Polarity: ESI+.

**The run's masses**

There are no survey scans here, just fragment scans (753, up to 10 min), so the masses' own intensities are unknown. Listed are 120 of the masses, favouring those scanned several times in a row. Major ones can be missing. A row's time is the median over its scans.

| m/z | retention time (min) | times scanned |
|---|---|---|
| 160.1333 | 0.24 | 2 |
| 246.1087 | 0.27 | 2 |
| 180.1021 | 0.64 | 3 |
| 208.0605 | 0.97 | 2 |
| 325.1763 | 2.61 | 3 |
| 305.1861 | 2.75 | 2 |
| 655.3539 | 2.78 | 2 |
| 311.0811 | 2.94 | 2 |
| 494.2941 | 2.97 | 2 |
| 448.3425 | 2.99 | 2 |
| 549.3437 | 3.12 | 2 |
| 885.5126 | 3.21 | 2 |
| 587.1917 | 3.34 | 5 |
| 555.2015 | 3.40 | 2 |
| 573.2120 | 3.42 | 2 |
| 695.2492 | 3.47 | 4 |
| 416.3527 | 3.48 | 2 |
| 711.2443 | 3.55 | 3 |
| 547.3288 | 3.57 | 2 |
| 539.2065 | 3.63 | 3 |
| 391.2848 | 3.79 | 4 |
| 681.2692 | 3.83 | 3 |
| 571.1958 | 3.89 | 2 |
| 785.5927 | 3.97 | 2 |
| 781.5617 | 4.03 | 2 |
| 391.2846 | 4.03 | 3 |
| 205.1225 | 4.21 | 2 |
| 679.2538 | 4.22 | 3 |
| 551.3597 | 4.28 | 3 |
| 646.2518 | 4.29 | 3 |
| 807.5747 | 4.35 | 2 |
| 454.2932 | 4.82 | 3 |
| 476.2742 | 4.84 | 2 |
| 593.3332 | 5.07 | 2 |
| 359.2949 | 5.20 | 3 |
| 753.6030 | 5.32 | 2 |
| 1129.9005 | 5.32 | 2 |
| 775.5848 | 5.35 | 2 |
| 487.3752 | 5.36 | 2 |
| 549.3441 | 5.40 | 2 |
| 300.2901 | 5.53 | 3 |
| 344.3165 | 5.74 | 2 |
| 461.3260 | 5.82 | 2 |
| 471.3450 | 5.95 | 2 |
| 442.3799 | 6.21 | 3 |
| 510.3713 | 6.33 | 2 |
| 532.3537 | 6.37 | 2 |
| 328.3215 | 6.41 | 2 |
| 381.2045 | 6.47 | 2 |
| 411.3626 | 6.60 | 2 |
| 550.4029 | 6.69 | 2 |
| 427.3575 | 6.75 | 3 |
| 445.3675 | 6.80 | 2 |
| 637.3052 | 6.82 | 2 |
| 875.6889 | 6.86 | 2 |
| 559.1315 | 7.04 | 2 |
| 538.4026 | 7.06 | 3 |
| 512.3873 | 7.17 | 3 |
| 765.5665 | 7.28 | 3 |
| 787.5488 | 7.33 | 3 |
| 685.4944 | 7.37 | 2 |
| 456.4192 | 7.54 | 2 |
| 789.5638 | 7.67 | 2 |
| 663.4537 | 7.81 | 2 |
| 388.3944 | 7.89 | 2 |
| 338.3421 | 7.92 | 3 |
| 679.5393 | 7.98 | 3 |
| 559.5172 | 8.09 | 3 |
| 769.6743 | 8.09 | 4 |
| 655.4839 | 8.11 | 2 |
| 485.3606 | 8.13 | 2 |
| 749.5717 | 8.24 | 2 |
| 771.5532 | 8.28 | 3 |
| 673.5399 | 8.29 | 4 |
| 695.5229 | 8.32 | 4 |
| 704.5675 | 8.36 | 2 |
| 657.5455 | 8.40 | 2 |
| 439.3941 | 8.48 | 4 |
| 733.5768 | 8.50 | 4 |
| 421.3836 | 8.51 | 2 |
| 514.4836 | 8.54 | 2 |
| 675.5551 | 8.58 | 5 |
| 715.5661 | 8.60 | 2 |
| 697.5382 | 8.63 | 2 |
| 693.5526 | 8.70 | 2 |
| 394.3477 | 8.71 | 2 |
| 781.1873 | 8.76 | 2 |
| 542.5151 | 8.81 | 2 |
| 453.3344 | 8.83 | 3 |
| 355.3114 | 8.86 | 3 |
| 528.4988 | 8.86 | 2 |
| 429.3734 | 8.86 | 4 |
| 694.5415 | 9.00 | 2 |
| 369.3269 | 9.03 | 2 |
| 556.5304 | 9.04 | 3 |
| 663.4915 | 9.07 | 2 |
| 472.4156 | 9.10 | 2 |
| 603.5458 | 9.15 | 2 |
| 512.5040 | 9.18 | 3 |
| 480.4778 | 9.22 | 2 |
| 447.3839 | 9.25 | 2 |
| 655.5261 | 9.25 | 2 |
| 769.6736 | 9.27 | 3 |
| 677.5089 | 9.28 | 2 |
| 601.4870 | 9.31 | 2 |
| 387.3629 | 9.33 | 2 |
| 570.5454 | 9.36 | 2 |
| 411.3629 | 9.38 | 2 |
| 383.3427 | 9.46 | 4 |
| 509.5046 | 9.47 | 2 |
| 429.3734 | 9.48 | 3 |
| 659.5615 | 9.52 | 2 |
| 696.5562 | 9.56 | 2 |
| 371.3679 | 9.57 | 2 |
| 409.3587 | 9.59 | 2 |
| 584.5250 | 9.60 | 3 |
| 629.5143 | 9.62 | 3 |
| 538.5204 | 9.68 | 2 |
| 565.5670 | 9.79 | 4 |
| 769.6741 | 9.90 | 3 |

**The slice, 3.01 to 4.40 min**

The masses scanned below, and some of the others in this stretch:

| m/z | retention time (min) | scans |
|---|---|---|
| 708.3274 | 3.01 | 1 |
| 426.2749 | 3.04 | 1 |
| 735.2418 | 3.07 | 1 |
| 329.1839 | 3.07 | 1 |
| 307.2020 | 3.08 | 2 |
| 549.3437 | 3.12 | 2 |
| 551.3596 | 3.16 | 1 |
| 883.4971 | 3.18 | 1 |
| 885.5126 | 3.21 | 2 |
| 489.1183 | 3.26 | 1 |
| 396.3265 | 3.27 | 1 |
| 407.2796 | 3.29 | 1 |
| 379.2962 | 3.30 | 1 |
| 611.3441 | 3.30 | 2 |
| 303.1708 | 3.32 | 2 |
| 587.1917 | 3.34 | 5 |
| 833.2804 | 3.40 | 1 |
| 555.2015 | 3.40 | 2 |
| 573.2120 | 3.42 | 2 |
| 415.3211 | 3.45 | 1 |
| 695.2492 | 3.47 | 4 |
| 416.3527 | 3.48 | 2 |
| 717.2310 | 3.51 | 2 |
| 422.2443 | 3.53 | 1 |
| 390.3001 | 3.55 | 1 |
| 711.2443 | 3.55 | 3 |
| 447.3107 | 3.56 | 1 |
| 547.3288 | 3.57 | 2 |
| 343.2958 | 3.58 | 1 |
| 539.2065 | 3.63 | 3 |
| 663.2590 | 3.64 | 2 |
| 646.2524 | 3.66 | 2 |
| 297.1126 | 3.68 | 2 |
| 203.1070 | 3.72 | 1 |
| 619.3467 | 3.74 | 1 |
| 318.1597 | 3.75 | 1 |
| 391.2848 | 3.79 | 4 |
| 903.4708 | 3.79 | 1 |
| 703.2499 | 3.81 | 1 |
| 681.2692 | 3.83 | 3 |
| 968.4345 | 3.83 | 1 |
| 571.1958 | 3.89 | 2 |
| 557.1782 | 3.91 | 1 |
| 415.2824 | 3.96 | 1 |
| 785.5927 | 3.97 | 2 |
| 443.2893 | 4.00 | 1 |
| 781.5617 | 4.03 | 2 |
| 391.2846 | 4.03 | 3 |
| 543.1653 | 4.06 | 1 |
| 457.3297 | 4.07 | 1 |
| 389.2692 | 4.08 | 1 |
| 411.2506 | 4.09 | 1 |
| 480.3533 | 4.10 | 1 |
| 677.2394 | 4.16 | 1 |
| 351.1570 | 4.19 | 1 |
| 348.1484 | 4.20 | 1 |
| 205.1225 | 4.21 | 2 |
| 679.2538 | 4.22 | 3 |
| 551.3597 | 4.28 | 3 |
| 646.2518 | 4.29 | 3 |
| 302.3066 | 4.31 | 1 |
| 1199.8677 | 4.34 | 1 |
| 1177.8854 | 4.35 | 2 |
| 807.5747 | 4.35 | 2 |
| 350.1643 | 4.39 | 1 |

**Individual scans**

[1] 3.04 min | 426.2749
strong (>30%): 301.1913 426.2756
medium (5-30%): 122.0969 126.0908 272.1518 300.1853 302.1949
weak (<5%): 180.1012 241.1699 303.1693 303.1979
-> Ion formula probably C25H36N3O3+.
Annotated peaks: 122.0969: C8H12N+; 126.0908: C7H12NO+; 180.1012: C10H14NO2+; 301.1913: C18H25N2O2+; 426.2756: C25H36N3O3+ (precursor)

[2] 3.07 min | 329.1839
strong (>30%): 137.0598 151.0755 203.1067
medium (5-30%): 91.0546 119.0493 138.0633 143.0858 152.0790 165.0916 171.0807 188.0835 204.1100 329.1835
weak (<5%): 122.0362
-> Small ions: 165.0916 C10H13O2+, 143.0858 C11H11+, 137.0598 C8H9O2+, 91.0546 C7H7+.

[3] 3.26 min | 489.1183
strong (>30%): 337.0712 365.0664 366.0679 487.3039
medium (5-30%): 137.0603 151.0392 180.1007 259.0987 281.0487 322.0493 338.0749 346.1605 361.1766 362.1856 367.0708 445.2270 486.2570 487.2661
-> Small ions: 137.0603 C8H9O2+.

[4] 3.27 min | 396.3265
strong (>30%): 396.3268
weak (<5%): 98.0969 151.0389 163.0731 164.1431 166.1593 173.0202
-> Ion formula C27H42NO+; adduct and structure open.
Annotated peaks: 98.0969: C6H12N+; 164.1431: C11H18N+; 166.1593: C11H20N+; 396.3268: C27H42NO+ (precursor)

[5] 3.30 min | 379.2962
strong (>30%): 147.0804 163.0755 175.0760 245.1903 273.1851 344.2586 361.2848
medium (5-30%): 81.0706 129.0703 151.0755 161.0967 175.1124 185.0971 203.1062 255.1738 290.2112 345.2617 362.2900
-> Ion formula probably C22H39N2O3+.
Annotated peaks: 81.0706: C6H9+; 129.0703: C10H9+; 147.0804: C10H11O+; 151.0755: C9H11O2+; 161.0967: C11H13O+; 163.0755: C10H11O2+; 175.0760: C11H11O2+; 175.1124: C12H15O+; 185.0971: C13H13O+; 203.1062: C13H15O2+; 245.1903: C17H25O+; 290.2112: C18H28NO2+; 344.2586: C22H34NO2+; 361.2848: C22H37N2O2+

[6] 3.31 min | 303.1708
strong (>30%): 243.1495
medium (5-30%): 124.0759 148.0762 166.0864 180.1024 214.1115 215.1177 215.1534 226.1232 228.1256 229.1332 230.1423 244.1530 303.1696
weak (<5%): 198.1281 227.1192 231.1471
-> Ion formula C17H23N2O3+; adduct and structure open. Class: Tetrapyrroles and derivatives.
Annotated peaks: 124.0759: C7H10NO+; 148.0762: C9H10NO+; 166.0864: C9H12NO2+; 180.1024: C10H14NO2+; 215.1177: C13H15N2O+; 226.1232: C15H16NO+; 229.1332: C14H17N2O+; 230.1423: C14H18N2O+•; 243.1495: C15H19N2O+; 303.1696: C17H23N2O3+ (precursor)

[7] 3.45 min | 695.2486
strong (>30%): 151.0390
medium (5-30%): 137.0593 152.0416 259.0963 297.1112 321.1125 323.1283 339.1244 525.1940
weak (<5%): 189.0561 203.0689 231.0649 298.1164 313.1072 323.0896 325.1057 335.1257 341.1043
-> Ion formula C40H39O11+; adduct and structure open.
Annotated peaks: 137.0593: C8H9O2+; 151.0390: C8H7O3+; 231.0649: C13H11O4+; 259.0963: C15H15O4+; 313.1072: C18H17O5+; 321.1125: C20H17O4+; 323.1283: C20H19O4+

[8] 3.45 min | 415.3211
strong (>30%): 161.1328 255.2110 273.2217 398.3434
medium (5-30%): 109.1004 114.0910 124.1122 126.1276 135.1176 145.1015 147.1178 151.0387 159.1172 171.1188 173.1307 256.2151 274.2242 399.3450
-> Ion C27H43O3+, likely [M+H]+ of C27H42O3; structure open.
Annotated peaks: 109.1004: C8H13+; 135.1176: C10H15+; 145.1015: C11H13+; 147.1178: C11H15+; 151.0387: C8H7O3+; 159.1172: C12H15+; 161.1328: C12H17+; 255.2110: C19H27+; 273.2217: C19H29O+
Ranked candidates for C27H42O3 [M+H]+: CC1COC23OC4CC5C6CCC7CC(O)CCC7(C)C6CCC5(C)C4C2(C)C3C1: 7%; CC1C=CC2(OC1)OC1CC3C4CCC5CC(O)CCC5(C)C4CCC3(C)C1C2C (in silico): 5%; something else: 88%

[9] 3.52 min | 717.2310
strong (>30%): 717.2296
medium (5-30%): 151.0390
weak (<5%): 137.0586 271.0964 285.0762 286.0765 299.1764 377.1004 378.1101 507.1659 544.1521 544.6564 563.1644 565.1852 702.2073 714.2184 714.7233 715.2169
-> Ion formula C40H38NaO11+; adduct and structure open. Another ion of the same compound would help confirm this.
Annotated peaks: 151.0390: C8H7O3+; 271.0964: C16H15O4+; 285.0762: C16H13O5+; 377.1004: C20H18NaO6+; 378.1101: C22H18O6+•; 507.1659: C28H27O9+; 544.1521: C34H24O7+•; 702.2073: C39H35NaO11+•; 717.2296: C40H38NaO11+ (precursor)

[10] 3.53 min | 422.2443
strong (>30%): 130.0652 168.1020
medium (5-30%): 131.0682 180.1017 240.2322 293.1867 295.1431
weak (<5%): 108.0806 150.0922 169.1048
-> Ion C25H32N3O3+, likely [M+H]+ of C25H31N3O3; structure open.
Annotated peaks: 108.0806: C7H10N+; 130.0652: C9H8N+; 150.0922: C9H12NO+; 168.1020: C9H14NO2+; 180.1017: C10H14NO2+; 293.1867: C16H25N2O3+

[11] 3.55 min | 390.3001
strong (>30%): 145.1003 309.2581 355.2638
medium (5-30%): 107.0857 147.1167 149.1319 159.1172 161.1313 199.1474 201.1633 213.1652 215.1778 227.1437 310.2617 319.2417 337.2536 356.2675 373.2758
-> Ion formula C24H40NO3+; adduct and structure open. Class: Steroids and steroid derivatives.
Annotated peaks: 107.0857: C8H11+; 147.1167: C11H15+; 149.1319: C11H17+; 159.1172: C12H15+; 199.1474: C15H19+; 201.1633: C15H21+; 309.2581: C23H33+; 319.2417: C24H31+; 337.2536: C24H33O+; 355.2638: C24H35O2+
Ranked candidates: CC(CCC(=O)O)C1CCC2C3=CCC4CCCCC4(C)C3CC(=O)C21C as [M+NH4]+ (in silico): 7%; CC(CCC(=O)O)C1CCC2C3CCC4CC(N)CCC4(C)C3CC(=O)C12C as [M+H]+ (in silico): 3%; something else: 90%

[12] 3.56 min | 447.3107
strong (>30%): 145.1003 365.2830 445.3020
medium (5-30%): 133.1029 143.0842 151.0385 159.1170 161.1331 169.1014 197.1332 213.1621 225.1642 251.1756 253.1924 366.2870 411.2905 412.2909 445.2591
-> Ion formula C27H43O5+; adduct and structure open.

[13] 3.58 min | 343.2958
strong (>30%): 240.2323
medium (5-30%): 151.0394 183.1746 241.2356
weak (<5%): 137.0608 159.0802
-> Ion formula C19H39N2O3+; adduct and structure open. Class: Carboxylic acids and derivatives.
Annotated peaks: 137.0608: C8H9O2+; 183.1746: C12H23O+; 240.2323: C15H30NO+

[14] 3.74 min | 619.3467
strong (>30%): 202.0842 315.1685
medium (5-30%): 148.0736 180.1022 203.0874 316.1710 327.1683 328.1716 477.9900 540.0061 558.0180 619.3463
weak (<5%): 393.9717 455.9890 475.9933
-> Likely Stercobilinogen, CCC1C(=O)NC(Cc2[nH]c(Cc3[nH]c(CC4NC(=O)C(C)C4CC)c(C)c3CCC(=O)O)c(CCC(=O)O)c2C)C1C (C33H48N4O6, [M+Na]+).
Annotated peaks: 148.0736: C7H11NNaO+; 180.1022: C10H14NO2+; 202.0842: C10H13NNaO2+; 315.1685: C16H24N2NaO3+; 327.1683: C17H24N2NaO3+; 619.3463: C33H48N4NaO6+ (precursor)
Ranked candidates for C33H48N4O6 [M+Na]+: Stercobilinogen, CCC1C(=O)NC(Cc2[nH]c(Cc3[nH]c(CC4NC(=O)C(C)C4CC)c(C)c3CCC(=O)O)c(CCC(=O)O)c2C)C1C: 71%; something else: 29%

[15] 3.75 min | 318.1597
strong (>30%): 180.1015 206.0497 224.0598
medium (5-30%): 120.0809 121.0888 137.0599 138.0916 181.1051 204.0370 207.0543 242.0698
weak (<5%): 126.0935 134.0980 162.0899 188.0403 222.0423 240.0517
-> Small ions: 138.0916 C8H12NO+, 137.0599 C8H9O2+, 120.0809 C8H10N+.

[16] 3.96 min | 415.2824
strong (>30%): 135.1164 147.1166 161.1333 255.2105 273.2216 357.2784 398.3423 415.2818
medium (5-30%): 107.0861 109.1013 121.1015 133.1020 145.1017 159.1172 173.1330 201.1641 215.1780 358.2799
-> Ion formula C24H40NaO4+; adduct and structure open. Class: Steroids and steroid derivatives.
Annotated peaks: 107.0861: C8H11+; 109.1013: C8H13+; 121.1015: C9H13+; 133.1020: C10H13+; 135.1164: C10H15+; 145.1017: C11H13+; 147.1166: C11H15+; 159.1172: C12H15+; 161.1333: C12H17+; 173.1330: C13H17+; 201.1641: C15H21+; 255.2105: C19H27+; 273.2216: C19H29O+; 357.2784: C24H37O2+; 415.2818: C24H40NaO4+ (precursor)

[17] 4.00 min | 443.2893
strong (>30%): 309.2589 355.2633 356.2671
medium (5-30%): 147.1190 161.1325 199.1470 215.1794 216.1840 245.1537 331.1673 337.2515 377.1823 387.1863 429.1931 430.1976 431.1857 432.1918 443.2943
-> Ion formula probably C24H40N2NaO4+. This scan alone may not settle the call.
Annotated peaks: 161.1325: C12H17+; 215.1794: C16H23+; 245.1537: C16H21O2+; 309.2589: C23H33+; 337.2515: C22H34NaO+; 355.2633: C24H35O2+

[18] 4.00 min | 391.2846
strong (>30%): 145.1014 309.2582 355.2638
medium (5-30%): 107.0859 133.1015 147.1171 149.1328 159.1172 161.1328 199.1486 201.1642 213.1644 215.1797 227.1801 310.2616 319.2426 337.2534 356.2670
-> [M+H]+ of 12-Ketolithocholic acid (C24H38O4); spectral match. CC(CCC(=O)O)C1CCC2C3CCC4CC(O)CCC4(C)C3CC(=O)C12C. Belongs to Steroids and steroid derivatives.
Annotated peaks: 107.0859: C8H11+; 133.1015: C10H13+; 145.1014: C11H13+; 147.1171: C11H15+; 149.1328: C11H17+; 159.1172: C12H15+; 161.1328: C12H17+; 199.1486: C15H19+; 201.1642: C15H21+; 213.1644: C16H21+; 215.1797: C16H23+; 227.1801: C17H23+; 309.2582: C23H33+; 319.2426: C24H31+; 337.2534: C24H33O+; 355.2638: C24H35O2+

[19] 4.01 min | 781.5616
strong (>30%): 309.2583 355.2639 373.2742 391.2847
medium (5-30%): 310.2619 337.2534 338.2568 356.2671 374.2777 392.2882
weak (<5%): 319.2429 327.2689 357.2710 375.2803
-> Appears at about the same time as scan 18, and the two masses fit one molecule, C24H38O4, as [M+H]+ there and [2M+H]+ here. The ion is then C48H77O8+.
Annotated peaks: 309.2583: C23H33+; 337.2534: C24H33O+; 355.2639: C24H35O2+; 373.2742: C24H37O3+; 391.2847: C24H39O4+

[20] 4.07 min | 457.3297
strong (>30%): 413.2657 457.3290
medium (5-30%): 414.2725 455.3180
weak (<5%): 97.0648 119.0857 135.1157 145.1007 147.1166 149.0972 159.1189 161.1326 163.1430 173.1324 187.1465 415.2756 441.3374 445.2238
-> Small ions: 173.1324 C13H17+, 161.1326 C12H17+, 147.1166 C11H15+, 119.0857 C9H11+, 97.0648 C6H9O+.

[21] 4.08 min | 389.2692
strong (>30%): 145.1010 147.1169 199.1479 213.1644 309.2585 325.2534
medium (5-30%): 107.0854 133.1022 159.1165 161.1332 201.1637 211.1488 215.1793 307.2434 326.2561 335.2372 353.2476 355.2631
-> Ion formula C24H37O4+; adduct and structure open. Class: Steroids and steroid derivatives.
Annotated peaks: 107.0854: C8H11+; 133.1022: C10H13+; 145.1010: C11H13+; 147.1169: C11H15+; 159.1165: C12H15+; 161.1332: C12H17+; 199.1479: C15H19+; 201.1637: C15H21+; 211.1488: C16H19+; 213.1644: C16H21+; 215.1793: C16H23+; 309.2585: C23H33+; 325.2534: C23H33O+; 335.2372: C24H31O+; 353.2476: C24H33O2+

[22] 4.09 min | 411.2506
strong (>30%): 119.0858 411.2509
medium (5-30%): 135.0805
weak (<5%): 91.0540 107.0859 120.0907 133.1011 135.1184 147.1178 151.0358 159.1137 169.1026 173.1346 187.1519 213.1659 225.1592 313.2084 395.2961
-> Ion C24H36NaO4+, likely [M+Na]+ of C24H36O4; structure open. Class: Steroids and steroid derivatives.
Annotated peaks: 91.0540: C7H7+; 107.0859: C8H11+; 119.0858: C9H11+; 133.1011: C10H13+; 135.0805: C9H11O+; 147.1178: C11H15+; 151.0358: C6H8NaO3+; 411.2509: C24H36NaO4+ (precursor)
Ranked candidates for C24H36O4 [M+Na]+: 3,12-Diketocholanic acid, CC(CCC(=O)O)C1CCC2C3CCC4CC(=O)CCC4(C)C3CC(=O)C12C: 45%; 7alpha-hydroxy-3-oxochol-4-en-24-oate, CC(CCC(=O)O)C1CCC2C3C(O)CC4=CC(=O)CCC4(C)C3CCC12C: 23%; 3,6-Diketocholanic acid, CC(CCC(=O)O)C1CCC2C3CC(=O)C4CC(=O)CCC4(C)C3CCC12C: 8%; something else: 24%

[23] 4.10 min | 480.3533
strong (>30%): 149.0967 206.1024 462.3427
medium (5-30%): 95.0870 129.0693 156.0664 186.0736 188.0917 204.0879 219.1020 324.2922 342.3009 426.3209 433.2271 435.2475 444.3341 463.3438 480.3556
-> Ion C24H50NO8+, likely [M+H]+ of C24H49NO8; structure open.
Annotated peaks: 129.0693: C10H9+; 149.0967: C10H13O+; 156.0664: C7H10NO3+; 188.0917: C8H14NO4+; 206.1024: C8H16NO5+; 219.1020: C13H15O3+; 342.3009: C20H40NO3+; 426.3209: C24H44NO5+; 462.3427: C24H48NO7+; 480.3556: C24H50NO8+ (precursor)

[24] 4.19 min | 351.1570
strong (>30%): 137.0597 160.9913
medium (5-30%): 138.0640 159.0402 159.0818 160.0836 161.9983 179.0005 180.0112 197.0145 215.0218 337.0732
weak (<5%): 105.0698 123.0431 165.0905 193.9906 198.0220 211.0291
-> Ion C20H24NaO4+, likely [M+Na]+ of C20H24O4; structure open.
Annotated peaks: 137.0597: C8H9O2+
Ranked candidates for C20H24O4 [M+Na]+: Guaiacin, COc1cc(C2c3cc(O)c(OC)cc3CC(C)C2C)ccc1O: 16%; Dihydrodehydrodiisoeugenol, CCCc1cc(OC)c2c(c1)C(C)C(c1ccc(O)c(OC)c1)O2: 5%; something else: 79%

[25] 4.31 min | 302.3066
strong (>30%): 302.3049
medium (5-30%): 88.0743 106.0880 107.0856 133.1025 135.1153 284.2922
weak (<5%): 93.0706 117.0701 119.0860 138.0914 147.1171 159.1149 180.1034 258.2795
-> Ion formula C18H40NO2+; adduct and structure open. This scan alone may not settle the call.

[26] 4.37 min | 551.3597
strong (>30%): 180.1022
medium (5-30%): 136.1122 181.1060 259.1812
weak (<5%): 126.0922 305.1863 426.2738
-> Candidate ion formulas, none certain: C32H47N4O4+ 0.09. Small ions: 136.1122 C9H14N+.

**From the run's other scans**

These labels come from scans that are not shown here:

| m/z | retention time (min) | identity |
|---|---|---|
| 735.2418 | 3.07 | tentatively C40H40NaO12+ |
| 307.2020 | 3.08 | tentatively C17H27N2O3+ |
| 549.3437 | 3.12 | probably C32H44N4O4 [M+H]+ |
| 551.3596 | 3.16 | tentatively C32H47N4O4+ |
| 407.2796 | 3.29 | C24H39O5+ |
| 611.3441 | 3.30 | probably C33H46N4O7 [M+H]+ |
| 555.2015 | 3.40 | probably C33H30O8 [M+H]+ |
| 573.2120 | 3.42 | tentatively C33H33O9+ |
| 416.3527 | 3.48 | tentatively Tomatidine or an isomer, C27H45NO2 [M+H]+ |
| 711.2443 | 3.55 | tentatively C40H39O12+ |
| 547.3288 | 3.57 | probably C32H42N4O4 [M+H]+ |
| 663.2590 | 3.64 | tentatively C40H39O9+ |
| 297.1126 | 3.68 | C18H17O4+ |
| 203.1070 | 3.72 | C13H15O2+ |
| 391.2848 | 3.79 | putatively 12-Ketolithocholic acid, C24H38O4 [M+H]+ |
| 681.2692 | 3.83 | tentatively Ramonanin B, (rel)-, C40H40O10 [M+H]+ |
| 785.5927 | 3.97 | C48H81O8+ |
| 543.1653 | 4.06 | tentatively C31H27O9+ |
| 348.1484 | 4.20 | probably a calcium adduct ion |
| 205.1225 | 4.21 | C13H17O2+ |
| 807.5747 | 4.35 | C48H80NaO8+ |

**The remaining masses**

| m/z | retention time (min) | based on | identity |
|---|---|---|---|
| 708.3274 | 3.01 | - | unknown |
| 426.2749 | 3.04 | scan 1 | tentatively C25H36N3O3+ |
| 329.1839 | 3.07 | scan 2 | unknown |
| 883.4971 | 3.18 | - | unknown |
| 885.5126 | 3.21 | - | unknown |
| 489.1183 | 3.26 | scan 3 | unknown |
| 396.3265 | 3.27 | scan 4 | C27H42NO+ |
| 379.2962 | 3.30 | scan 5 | tentatively C22H39N2O3+ |
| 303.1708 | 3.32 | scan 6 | C17H23N2O3+ |
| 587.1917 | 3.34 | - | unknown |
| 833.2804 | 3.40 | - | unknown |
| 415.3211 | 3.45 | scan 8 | probably C27H42O3 [M+H]+ |
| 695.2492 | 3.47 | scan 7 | C40H39O11+ |
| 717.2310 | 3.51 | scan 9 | probably C40H38NaO11+ |
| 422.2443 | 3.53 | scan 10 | probably C25H31N3O3 [M+H]+ |
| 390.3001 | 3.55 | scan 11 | C24H40NO3+ |
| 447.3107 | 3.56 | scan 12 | probably C27H43O5+ |
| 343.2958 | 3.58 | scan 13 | C19H39N2O3+ |
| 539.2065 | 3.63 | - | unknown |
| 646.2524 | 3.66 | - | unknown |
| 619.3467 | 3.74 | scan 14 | likely Stercobilinogen, C33H48N4O6 [M+Na]+ |
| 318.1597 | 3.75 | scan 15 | unknown |
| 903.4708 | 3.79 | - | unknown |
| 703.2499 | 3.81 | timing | probably [M+Na]+ of the molecule that gives 681.2692 (tentatively Ramonanin B, (rel)-) |
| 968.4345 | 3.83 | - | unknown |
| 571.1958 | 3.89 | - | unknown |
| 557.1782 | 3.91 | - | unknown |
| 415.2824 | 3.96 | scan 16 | C24H40NaO4+ |
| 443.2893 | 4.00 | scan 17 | tentatively C24H40N2NaO4+ |
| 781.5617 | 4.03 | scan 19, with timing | probably [2M+H]+ of the molecule that gives 391.2846 (putatively 12-Ketolithocholic acid) |
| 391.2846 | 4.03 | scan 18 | putatively 12-Ketolithocholic acid, C24H38O4 [M+H]+ |
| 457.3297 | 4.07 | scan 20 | unknown |
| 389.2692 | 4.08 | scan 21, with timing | probably [M+H]+ of the molecule that gives 411.2506 (C24H36O4) |
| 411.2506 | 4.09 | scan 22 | probably C24H36O4 [M+Na]+ |
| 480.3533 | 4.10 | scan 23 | probably C24H49NO8 [M+H]+ |
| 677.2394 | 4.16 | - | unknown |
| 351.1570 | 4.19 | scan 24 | probably C20H24O4 [M+Na]+ |
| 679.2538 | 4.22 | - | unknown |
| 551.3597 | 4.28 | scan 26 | unknown |
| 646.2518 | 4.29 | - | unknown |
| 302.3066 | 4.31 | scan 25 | probably C18H40NO2+ |
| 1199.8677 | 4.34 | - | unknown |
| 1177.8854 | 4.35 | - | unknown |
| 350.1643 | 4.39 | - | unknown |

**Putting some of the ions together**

- At 3.83 min, 2 masses probably come from one molecule, tentatively Ramonanin B, (rel)- (C40H40O10): 681.2692 [M+H]+ and 703.2499 [M+Na]+.
- At 4.03 min, 2 masses probably come from one molecule, putatively 12-Ketolithocholic acid (C24H38O4): 391.2846 [M+H]+ and 781.5617 [2M+H]+.
- At 4.09 min, 2 masses probably come from one molecule, C24H36O4: 411.2506 [M+Na]+ and 389.2692 [M+H]+.